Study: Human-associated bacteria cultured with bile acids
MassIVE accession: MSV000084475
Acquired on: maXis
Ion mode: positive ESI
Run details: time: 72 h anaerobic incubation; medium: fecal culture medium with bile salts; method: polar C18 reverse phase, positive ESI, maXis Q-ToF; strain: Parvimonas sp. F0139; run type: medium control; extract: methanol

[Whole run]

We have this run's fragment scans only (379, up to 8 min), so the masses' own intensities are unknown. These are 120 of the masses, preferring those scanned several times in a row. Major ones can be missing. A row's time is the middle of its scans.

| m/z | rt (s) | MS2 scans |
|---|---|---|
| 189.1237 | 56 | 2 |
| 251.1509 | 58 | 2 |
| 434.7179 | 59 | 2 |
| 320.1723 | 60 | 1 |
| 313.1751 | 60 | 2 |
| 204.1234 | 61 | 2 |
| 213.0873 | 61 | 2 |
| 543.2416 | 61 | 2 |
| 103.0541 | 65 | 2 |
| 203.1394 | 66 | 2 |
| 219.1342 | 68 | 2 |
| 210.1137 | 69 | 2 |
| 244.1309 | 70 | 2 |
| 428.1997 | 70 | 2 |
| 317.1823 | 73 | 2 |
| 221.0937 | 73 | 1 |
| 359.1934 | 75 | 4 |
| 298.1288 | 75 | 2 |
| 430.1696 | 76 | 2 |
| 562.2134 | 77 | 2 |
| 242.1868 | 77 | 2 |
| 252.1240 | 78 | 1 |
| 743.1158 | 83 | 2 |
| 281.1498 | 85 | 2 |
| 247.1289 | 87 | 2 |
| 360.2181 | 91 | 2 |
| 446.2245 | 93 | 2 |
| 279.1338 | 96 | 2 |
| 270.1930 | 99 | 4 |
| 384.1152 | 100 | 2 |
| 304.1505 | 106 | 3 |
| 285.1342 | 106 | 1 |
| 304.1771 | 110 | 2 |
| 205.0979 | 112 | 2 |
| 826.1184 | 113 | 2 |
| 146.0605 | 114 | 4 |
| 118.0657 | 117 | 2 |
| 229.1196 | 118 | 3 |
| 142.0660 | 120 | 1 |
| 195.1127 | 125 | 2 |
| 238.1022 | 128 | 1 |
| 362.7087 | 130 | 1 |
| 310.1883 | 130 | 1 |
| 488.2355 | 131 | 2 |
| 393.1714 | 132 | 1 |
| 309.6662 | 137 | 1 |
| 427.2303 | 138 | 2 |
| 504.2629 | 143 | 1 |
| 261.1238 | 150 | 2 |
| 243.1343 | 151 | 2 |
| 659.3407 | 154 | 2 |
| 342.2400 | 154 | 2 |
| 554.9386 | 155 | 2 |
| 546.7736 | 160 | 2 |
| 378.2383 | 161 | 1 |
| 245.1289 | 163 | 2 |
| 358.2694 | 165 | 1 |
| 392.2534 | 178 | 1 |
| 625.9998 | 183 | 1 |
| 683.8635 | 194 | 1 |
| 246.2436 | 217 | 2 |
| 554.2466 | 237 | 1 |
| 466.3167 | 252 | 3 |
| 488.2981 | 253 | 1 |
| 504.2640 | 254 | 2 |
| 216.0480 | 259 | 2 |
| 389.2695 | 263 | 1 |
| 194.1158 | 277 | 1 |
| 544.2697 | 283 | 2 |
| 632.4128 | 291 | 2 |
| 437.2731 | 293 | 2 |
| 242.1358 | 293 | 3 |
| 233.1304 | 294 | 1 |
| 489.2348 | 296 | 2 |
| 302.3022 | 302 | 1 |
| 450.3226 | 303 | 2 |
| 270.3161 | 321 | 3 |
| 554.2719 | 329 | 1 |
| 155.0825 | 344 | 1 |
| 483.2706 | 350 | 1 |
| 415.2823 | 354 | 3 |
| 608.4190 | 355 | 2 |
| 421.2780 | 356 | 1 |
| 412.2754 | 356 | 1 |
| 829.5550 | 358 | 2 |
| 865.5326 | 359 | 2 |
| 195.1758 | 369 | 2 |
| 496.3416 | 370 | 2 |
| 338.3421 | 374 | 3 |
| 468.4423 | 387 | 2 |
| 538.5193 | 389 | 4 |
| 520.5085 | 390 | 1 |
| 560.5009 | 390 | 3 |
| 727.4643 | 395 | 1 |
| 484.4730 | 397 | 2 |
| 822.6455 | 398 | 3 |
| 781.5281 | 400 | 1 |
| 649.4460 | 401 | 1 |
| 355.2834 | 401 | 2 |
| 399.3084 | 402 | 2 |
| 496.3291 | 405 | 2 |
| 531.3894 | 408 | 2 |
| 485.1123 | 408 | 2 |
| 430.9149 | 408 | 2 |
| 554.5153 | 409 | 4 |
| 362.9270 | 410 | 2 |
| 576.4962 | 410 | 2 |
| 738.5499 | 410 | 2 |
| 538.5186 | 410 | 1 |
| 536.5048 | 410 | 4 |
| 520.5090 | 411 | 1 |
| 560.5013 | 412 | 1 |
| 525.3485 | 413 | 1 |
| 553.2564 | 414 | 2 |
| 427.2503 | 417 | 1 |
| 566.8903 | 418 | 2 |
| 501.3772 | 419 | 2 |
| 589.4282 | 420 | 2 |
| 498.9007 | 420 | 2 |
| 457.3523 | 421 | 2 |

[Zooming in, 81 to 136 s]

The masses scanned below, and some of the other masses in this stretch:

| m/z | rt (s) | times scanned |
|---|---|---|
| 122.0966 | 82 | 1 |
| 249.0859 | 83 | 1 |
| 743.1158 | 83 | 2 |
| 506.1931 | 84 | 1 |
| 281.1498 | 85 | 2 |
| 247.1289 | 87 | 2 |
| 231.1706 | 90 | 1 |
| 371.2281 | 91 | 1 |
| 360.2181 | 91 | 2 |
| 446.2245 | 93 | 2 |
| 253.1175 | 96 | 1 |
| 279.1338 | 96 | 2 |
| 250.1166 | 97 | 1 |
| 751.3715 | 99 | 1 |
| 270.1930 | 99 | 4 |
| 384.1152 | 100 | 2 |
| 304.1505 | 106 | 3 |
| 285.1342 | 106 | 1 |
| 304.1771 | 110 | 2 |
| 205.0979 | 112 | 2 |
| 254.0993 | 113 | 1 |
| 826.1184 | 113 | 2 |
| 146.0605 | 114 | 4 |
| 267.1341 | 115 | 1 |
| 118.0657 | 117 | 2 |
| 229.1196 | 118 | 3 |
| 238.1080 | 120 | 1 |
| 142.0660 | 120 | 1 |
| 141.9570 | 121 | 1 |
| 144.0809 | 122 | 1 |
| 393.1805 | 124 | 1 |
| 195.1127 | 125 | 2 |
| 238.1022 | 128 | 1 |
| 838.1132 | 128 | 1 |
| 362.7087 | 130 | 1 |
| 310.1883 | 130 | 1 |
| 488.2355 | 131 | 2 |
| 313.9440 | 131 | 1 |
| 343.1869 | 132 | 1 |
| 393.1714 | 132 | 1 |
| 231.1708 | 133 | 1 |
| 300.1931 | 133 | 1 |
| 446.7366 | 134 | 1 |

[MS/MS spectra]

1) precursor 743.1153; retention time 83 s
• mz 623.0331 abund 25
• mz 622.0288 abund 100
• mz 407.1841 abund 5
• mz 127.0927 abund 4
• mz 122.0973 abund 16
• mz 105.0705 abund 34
Fragments with one fitting formula: 122.0973 C8H12N+, 105.0705 C8H9+. No formula scored well. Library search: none.

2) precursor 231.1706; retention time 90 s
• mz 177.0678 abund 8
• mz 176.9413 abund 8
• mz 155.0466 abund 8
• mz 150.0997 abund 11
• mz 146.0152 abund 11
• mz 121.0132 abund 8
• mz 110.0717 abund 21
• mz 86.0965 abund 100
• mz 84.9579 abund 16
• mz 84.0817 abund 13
C11H23N2O3+; most likely C11H22N2O3 as [M+H]+. No structure assigned. Estimated probability 0.79. Class: Carboxylic acids and derivatives.
Assigned peaks: 86.0965 C5H12N+; 84.0817 C5H10N+

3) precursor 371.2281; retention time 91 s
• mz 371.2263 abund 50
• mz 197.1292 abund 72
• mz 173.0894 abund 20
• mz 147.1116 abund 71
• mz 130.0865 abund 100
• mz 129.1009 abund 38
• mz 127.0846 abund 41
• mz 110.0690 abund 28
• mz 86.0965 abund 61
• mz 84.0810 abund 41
Composition C17H31N4O5+; not identified further. A better scan would help confirm this.

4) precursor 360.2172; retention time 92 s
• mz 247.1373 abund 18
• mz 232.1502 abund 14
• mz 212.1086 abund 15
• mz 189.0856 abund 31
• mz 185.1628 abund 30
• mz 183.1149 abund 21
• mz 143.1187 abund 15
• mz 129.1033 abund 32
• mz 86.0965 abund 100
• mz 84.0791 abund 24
Tentative composition C21H30NO4+. Much of the strong signal is not assigned to this ion.

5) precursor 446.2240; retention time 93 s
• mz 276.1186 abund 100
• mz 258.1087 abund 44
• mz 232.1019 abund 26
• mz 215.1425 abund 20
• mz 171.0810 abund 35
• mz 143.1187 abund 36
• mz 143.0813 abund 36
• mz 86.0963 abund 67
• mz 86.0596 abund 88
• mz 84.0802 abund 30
C18H32N5O8+; most likely C18H31N5O8 as [M+H]+. No structure assigned. A better scan would help confirm this. Estimated probability 0.83.
Assigned peaks: 276.1186 C10H18N3O6+; 258.1087 C10H16N3O5+; 215.1425 C15H19O+; 171.0810 C12H11O+; 143.1187 C7H15N2O+; 143.0813 C6H11N2O2+; 86.0963 C5H12N+; 86.0596 C4H8NO+; 84.0802 C5H10N+

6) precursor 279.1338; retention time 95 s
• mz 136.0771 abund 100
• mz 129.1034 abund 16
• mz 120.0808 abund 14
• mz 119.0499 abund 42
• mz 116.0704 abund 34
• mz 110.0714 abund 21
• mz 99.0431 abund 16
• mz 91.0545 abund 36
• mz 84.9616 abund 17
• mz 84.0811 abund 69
Tentative composition C14H19N2O4+. Estimated probability 0.59.
Assigned peaks: 120.0808 C8H10N+; 119.0499 C8H7O+; 116.0704 C5H10NO2+; 99.0431 C5H7O2+; 91.0545 C7H7+; 84.0811 C5H10N+

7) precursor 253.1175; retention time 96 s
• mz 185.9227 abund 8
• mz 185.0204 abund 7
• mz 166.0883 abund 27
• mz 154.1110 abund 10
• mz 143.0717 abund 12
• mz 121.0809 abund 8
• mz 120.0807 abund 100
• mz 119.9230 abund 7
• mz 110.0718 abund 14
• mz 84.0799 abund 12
Tentatively Ser-phe, NC(CO)C(=O)NC(Cc1ccccc1)C(=O)O or a related isomer (C12H16N2O4, [M+H]+). A better scan would help confirm this. Estimated probability 0.54.
Chance of each structure for C12H16N2O4 [M+H]+: Ser-phe, NC(CO)C(=O)NC(Cc1ccccc1)C(=O)O, p=11%; H-Phe-Ser-OH, NC(Cc1ccccc1)C(=O)NC(CO)C(=O)O, p=3%; not listed, p=86%
Assigned peaks: 120.0807 C8H10N+; 84.0799 C5H10N+

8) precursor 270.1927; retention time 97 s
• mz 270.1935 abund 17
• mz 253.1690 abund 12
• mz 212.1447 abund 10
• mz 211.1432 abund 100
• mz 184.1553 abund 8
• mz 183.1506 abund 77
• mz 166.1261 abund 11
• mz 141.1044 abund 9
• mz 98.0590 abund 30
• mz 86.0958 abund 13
Tentative composition C12H24N5O2+. A better scan would help confirm this. Estimated probability 0.72.
Chance of each structure for C12H23N5O2 [M+H]+: cyclo(L-Leu-Arg), CC(C)CC1NC(=O)C(CCCNC(=N)N)NC1=O, p=25%; CCC(C)C1NC(=O)C(CCCNC(=N)N)NC1=O (in silico), p=3%; not listed, p=72%
Assigned peaks: 270.1935 precursor; 211.1432 C11H19N2O2+ loss of CH5N3; 86.0958 C5H12N+

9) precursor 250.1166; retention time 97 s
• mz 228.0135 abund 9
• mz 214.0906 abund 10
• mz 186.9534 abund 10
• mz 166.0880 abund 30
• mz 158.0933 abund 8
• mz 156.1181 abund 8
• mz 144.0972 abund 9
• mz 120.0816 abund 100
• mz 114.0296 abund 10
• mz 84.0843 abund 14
Tentative composition C10H17N3NaO3+. This ion alone may not settle the call. Estimated probability 0.83.
Assigned peaks: 120.0816 C8H10N+; 114.0296 C3H4N3O2+

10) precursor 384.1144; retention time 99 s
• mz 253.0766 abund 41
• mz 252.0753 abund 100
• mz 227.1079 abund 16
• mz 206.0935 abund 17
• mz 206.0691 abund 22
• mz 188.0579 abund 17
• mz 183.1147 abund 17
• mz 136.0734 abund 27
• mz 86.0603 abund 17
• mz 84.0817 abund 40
Likely S-N6-succinyladenosine, O=C(O)CC(Nc1ncnc2c1ncn2C1OC(CO)C(O)C1O)C(=O)O (C14H17N5O8, [M+H]+). Estimated probability 0.79.
Chance of each structure for C14H17N5O8 [M+H]+: S-N6-succinyladenosine, O=C(O)CC(Nc1ncnc2c1ncn2C1OC(CO)C(O)C1O)C(=O)O, p=79%; not listed, p=21%
Assigned peaks: 252.0753 C11H12N2O5+•; 206.0691 C10H10N2O3+•; 188.0579 C10H8N2O2+•; 86.0603 C4H8NO+; 84.0817 C5H10N+

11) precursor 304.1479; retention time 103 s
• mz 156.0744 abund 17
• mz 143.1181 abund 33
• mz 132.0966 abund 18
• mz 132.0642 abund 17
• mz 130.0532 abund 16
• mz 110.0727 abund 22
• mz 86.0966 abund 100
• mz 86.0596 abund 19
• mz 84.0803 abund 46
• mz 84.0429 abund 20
Fragments with one fitting formula: 143.1181 C7H15N2O+, 86.0966 C5H12N+, 86.0596 C4H8NO+, 84.0803 C5H10N+. Often a marker: 86.0966 (leucine or isoleucine immonium), 84.0803 (lysine or pipecolate immonium); isomers are possible. Candidate ion formulas, none certain: C16H22N3OS+, score 0.19. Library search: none.

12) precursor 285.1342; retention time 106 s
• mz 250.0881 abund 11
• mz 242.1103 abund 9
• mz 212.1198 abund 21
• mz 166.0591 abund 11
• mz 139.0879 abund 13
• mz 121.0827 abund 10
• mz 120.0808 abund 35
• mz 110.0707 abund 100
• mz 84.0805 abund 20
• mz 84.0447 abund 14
C15H17N4O2+; most likely C15H16N4O2 as [M+H]+. No structure assigned. A better scan would help confirm this. Estimated probability 0.75.
Chance of each structure for C15H16N4O2 [M+H]+: CYCLO(-HIS-PHE), O=C1NC(Cc2cnc[nH]2)C(=O)NC1Cc1ccccc1, p=15%; not listed, p=85%
Assigned peaks: 120.0808 C8H10N+; 110.0707 C5H8N3+; 84.0805 C5H10N+; 84.0447 C4H6NO+

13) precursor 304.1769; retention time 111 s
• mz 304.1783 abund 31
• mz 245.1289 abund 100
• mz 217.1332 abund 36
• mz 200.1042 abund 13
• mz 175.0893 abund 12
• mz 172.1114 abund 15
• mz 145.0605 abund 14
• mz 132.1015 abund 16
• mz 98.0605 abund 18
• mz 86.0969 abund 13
Likely N=C(N)NCCCC1NC(=O)C(Cc2ccccc2)NC1=O or a close isomer (C15H21N5O2, [M+H]+). Estimated probability 0.72.
Assigned peaks: 304.1783 precursor; 245.1289 C14H17N2O2+ loss of CH5N3; 217.1332 C13H17N2O+ loss of C2H5N3O; 172.1114 C12H14N+; 132.1015 C6H14NO2+; 98.0605 C5H8NO+; 86.0969 C5H12N+

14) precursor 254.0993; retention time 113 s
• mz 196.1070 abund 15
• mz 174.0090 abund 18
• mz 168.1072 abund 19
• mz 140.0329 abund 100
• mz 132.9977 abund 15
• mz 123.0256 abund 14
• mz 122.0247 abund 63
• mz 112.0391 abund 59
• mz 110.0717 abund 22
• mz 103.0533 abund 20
Fragments with one fitting formula: 112.0391 C5H6NO2+, 103.0533 C8H7+. No formula scored well. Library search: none.

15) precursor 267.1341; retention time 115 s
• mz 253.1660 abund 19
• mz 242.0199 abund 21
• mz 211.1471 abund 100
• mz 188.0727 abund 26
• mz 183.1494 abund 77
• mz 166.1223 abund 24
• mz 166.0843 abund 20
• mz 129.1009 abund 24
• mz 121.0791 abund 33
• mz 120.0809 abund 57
Tentative composition C13H19N2O4+. A better scan would help confirm this. Much of the strong signal is not assigned to this ion.

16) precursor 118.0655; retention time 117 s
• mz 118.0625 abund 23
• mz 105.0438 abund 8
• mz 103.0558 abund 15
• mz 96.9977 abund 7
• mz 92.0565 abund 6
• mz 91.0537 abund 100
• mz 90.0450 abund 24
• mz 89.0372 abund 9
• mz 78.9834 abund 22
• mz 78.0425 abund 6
Composition C8H8N+; not identified further. A better scan would help confirm this. Estimated probability 0.98.
Assigned peaks: 91.0537 C7H7+ loss of HCN

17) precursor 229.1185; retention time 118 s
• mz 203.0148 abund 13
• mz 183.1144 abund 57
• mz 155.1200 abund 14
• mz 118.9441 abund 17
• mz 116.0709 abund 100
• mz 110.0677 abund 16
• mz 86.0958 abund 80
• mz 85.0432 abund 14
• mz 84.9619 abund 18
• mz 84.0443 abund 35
C10H17N2O4+; most likely C10H16N2O4 as [M+H]+. No structure assigned.

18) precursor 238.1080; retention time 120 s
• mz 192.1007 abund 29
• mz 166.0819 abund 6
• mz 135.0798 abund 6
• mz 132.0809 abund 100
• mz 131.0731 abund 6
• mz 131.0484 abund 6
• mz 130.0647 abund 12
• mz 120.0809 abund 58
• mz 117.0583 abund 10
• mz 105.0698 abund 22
Tentatively 2-[(2-methoxyacetyl)amino]-3-phenylpropanoic acid, COCC(=O)NC(Cc1ccccc1)C(=O)O or a related isomer (C12H15NO4, [M+H]+). Estimated probability 0.51. Class: Carboxylic acids and derivatives.
Chance of each structure for C12H15NO4 [M+H]+: 2-[(2-methoxyacetyl)amino]-3-phenylpropanoic acid, COCC(=O)NC(Cc1ccccc1)C(=O)O, p=34%; N-lactoyl-phenylalanine, CC(O)C(=O)NC(Cc1ccccc1)C(=O)O, p=5%; not listed, p=61%
Assigned peaks: 192.1007 C11H14NO2+ loss of CH2O2; 135.0798 C9H11O+; 132.0809 C9H10N+; 131.0484 C9H7O+; 130.0647 C9H8N+; 120.0809 C8H10N+; 105.0698 C8H9+

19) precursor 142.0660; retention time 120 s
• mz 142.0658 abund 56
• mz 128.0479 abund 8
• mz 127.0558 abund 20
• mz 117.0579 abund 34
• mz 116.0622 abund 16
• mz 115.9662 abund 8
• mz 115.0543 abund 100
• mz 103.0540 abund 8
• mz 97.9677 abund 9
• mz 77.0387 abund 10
Tentative composition C10H8N+. Estimated probability 0.69.
Assigned peaks: 142.0658 precursor; 117.0579 C8H7N+•; 116.0622 C9H8+•; 115.0543 C9H7+ loss of HCN; 103.0540 C8H7+ loss of C2HN; 77.0387 C6H5+ loss of C4H3N

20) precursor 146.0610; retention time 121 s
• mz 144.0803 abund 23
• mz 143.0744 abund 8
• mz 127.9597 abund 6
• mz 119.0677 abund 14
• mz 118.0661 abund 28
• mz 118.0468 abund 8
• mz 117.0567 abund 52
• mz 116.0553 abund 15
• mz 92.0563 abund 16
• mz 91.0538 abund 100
Tentative composition C9H8NO+. A better scan would help confirm this. Estimated probability 0.83.
Assigned peaks: 117.0567 C8H7N+•; 91.0538 C7H7+ loss of C2HNO

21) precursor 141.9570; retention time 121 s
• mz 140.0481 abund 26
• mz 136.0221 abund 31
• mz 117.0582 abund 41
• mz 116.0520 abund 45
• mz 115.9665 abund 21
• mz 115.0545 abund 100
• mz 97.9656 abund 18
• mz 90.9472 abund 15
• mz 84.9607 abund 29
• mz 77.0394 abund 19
No formula scored well. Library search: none.

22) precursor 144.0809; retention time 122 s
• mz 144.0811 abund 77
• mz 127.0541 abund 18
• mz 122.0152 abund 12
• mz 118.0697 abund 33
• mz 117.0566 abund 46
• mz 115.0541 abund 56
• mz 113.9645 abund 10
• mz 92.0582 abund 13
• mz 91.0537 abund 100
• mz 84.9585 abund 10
Composition C10H10N+; not identified further. A better scan would help confirm this. Estimated probability 0.98.
Assigned peaks: 144.0811 precursor; 127.0541 C10H7+ loss of NH3; 117.0566 C8H7N+•; 115.0541 C9H7+ loss of CH3N; 91.0537 C7H7+ loss of C3H3N

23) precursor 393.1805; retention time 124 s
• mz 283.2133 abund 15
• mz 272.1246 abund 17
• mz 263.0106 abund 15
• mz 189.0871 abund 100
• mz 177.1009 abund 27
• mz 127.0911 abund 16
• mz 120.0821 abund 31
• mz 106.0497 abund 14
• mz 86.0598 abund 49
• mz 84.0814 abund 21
Tentative composition C21H26N2NaO4+. A better scan would help confirm this. Estimated probability 0.68.
Assigned peaks: 272.1246 C14H19NNaO3+; 189.0871 C7H13N2O4+; 177.1009 C8H14N2NaO+; 106.0497 C3H8NO3+; 86.0598 C4H8NO+; 84.0814 C5H10N+

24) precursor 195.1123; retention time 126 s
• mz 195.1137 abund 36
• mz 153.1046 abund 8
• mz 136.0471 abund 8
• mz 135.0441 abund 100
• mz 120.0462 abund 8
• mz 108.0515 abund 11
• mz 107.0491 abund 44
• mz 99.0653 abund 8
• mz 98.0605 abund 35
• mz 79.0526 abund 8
C10H15N2O2+; most likely C10H14N2O2 as [M+H]+. No structure assigned. Estimated probability 0.76.
Assigned peaks: 195.1137 precursor; 135.0441 C8H7O2+ loss of C2H8N2; 107.0491 C7H7O+ loss of C3H8N2O; 98.0605 C5H8NO+ loss of C5H7NO

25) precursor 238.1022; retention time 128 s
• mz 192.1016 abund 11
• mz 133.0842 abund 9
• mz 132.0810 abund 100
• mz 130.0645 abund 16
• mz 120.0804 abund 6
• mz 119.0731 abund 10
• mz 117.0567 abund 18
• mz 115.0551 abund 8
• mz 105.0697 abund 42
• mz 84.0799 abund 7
Fragments with one fitting formula: 132.0810 C9H10N+, 130.0645 C9H8N+, 120.0804 C8H10N+, 115.0551 C9H7+, 105.0697 C8H9+, 84.0799 C5H10N+. Often a marker: 130.0645 (indole methylene); isomers are possible. No formula scored well. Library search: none.

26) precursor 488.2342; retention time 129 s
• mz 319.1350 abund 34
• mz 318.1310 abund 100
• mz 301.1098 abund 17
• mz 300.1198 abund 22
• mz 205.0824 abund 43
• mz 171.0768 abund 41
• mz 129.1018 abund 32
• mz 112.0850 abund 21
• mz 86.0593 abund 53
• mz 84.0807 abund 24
Tentative composition C24H34N5O4S+. A better scan would help confirm this. Estimated probability 0.71.
Chance of each structure for C24H33N5O4S [M+H]+: Cc1ncsc1-c1ccc(CNC(=O)C2CC(O)CN2C(=O)C(NC(=O)CN)C(C)(C)C)cc1, p=31%; not listed, p=69%
Assigned peaks: 318.1310 C21H20NS+; 301.1098 C12H19N3O4S+•; 300.1198 C15H16N4O3+•; 171.0768 C7H11N2O3+; 129.1018 C6H13N2O+; 86.0593 C4H8NO+; 84.0807 C5H10N+

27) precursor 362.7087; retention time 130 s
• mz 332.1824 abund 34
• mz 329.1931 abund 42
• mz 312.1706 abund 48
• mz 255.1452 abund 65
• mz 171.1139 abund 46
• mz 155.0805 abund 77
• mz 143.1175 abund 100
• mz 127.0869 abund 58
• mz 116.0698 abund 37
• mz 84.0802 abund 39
Fragments with one fitting formula: 127.0869 C6H11N2O+, 116.0698 C5H10NO2+, 84.0802 C5H10N+. Often a marker: 84.0802 (lysine or pipecolate immonium); isomers are possible. No formula scored well. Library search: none.

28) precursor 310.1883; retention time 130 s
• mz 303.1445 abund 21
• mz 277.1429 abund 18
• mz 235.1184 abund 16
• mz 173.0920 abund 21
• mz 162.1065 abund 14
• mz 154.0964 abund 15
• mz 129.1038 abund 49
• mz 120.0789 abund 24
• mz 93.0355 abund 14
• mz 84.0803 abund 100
Fragments with one fitting formula: 173.0920 C7H13N2O3+, 84.0803 C5H10N+. Often a marker: 84.0803 (lysine or pipecolate immonium); isomers are possible. No formula scored well. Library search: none.

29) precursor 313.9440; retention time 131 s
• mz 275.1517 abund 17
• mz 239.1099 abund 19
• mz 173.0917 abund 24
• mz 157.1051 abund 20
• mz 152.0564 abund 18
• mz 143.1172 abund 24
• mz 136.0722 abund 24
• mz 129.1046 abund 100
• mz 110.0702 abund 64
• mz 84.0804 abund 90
Fragments with one fitting formula: 84.0804 C5H10N+. Often a marker: 84.0804 (lysine or pipecolate immonium); isomers are possible. No formula scored well. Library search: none.

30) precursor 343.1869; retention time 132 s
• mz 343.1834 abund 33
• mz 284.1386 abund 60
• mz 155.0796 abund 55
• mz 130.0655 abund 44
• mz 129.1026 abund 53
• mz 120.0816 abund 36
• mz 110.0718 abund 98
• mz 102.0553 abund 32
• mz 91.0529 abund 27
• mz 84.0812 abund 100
Fragments with one fitting formula: 130.0655 C9H8N+, 129.1026 C6H13N2O+, 120.0816 C8H10N+, 102.0553 C4H8NO2+, 84.0812 C5H10N+. Often a marker: 130.0655 (indole methylene), 120.0816 (phenylalanine immonium), 84.0812 (lysine or pipecolate immonium); isomers are possible. No formula scored well. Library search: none.

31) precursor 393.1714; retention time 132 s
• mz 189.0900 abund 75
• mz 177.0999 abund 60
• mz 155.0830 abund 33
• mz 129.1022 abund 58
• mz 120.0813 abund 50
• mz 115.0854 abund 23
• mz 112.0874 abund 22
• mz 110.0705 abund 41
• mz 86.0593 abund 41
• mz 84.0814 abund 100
Fragments with one fitting formula: 120.0813 C8H10N+, 110.0705 C5H8N3+, 86.0593 C4H8NO+, 84.0814 C5H10N+. Often a marker: 120.0813 (phenylalanine immonium), 110.0705 (histidine immonium), 84.0814 (lysine or pipecolate immonium); isomers are possible. No formula scored well. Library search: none.

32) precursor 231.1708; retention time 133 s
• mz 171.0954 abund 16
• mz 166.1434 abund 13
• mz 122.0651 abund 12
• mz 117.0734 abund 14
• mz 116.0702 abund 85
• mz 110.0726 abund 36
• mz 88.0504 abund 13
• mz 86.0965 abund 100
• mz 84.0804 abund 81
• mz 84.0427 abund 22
C11H23N2O3+; most likely C11H22N2O3 as [M+H]+. No structure assigned. Estimated probability 0.72.
Assigned peaks: 116.0702 C5H10NO2+; 86.0965 C5H12N+; 84.0804 C5H10N+

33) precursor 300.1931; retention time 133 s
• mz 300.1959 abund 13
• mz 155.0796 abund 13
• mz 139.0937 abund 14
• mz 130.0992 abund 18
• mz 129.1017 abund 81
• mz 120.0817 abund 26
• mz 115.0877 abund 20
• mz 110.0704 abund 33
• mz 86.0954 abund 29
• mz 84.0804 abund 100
Tentative composition C14H26N3O4+. A better scan would help confirm this. Estimated probability 0.74.
Chance of each structure for C14H25N3O4 [M+H]+: Leu-Ala-Pro, CC(C)CC(N)C(=O)NC(C)C(=O)N1CCCC1C(=O)O, p=20%; Ile-Ala-Pro, CCC(C)C(N)C(=O)NC(C)C(=O)N1CCCC1C(=O)O, p=9%; Ala-Leu-Pro, CC(C)CC(NC(=O)C(C)N)C(=O)N1CCCC1C(=O)O, p=9%; Ala-Ile-Pro, CCC(C)C(NC(=O)C(C)N)C(=O)N1CCCC1C(=O)O, p=7%; not listed, p=55%
Assigned peaks: 129.1017 C6H13N2O+; 120.0817 C8H10N+; 110.0704 C5H8N3+; 84.0804 C5H10N+

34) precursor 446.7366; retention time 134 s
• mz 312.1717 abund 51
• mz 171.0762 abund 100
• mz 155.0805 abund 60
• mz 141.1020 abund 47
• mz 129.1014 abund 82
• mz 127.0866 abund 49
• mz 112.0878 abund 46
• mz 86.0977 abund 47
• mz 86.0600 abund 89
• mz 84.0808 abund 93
Fragments with one fitting formula: 171.0762 C7H11N2O3+, 86.0600 C4H8NO+, 84.0808 C5H10N+. Often a marker: 84.0808 (lysine or pipecolate immonium); isomers are possible. No formula scored well. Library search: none.

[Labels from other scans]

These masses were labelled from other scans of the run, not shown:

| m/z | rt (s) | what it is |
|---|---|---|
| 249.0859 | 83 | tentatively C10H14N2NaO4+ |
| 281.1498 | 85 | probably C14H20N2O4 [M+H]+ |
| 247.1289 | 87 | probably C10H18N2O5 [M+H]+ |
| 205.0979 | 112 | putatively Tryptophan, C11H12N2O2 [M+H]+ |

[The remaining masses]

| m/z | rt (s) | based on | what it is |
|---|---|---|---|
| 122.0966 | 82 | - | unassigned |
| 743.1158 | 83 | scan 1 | unassigned |
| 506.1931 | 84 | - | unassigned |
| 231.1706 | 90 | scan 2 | probably C11H22N2O3 [M+H]+ |
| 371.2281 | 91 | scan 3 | probably C17H31N4O5+ |
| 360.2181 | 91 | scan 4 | tentatively C21H30NO4+ (the spectrum may be mixed) |
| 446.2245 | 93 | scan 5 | probably C18H31N5O8 [M+H]+ |
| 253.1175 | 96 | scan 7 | tentatively Ser-phe or an isomer, C12H16N2O4 [M+H]+ |
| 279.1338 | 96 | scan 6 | tentatively C14H19N2O4+ |
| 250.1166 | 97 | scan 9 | tentatively C10H17N3NaO3+ |
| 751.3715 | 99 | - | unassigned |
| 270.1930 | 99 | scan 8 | tentatively C12H24N5O2+ |
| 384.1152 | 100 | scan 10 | likely S-N6-succinyladenosine, C14H17N5O8 [M+H]+ |
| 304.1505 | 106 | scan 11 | unassigned |
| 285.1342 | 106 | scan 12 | probably C15H16N4O2 [M+H]+ |
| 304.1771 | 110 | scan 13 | likely N=C(N)NCCCC1NC(=O)C(Cc2ccccc2)NC1=O or an isomer, C15H21N5O2 [M+H]+ |
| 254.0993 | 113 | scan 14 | unassigned |
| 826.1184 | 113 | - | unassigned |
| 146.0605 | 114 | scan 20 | tentatively C9H8NO+ |
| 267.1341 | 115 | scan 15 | tentatively C13H19N2O4+ (the spectrum may be mixed) |
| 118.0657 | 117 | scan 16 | probably C8H8N+ |
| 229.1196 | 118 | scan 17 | probably C10H16N2O4 [M+H]+ |
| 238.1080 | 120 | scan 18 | tentatively 2-[(2-methoxyacetyl)amino]-3-phenylpropanoic acid or an isomer, C12H15NO4 [M+H]+ |
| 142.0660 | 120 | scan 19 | tentatively C10H8N+ |
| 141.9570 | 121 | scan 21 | unassigned |
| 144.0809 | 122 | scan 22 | probably C10H10N+ |
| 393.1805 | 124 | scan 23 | tentatively C21H26N2NaO4+ |
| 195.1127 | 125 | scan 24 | probably C10H14N2O2 [M+H]+ |
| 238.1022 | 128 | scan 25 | unassigned |
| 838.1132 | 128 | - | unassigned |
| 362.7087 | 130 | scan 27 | unassigned |
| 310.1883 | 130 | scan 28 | unassigned |
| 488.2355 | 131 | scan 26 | tentatively C24H34N5O4S+ |
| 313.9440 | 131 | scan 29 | unassigned |
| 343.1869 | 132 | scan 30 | unassigned |
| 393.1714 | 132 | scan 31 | unassigned |
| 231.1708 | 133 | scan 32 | probably C11H22N2O3 [M+H]+ |
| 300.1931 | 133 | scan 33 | tentatively C14H26N3O4+ |
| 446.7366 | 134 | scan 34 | unassigned |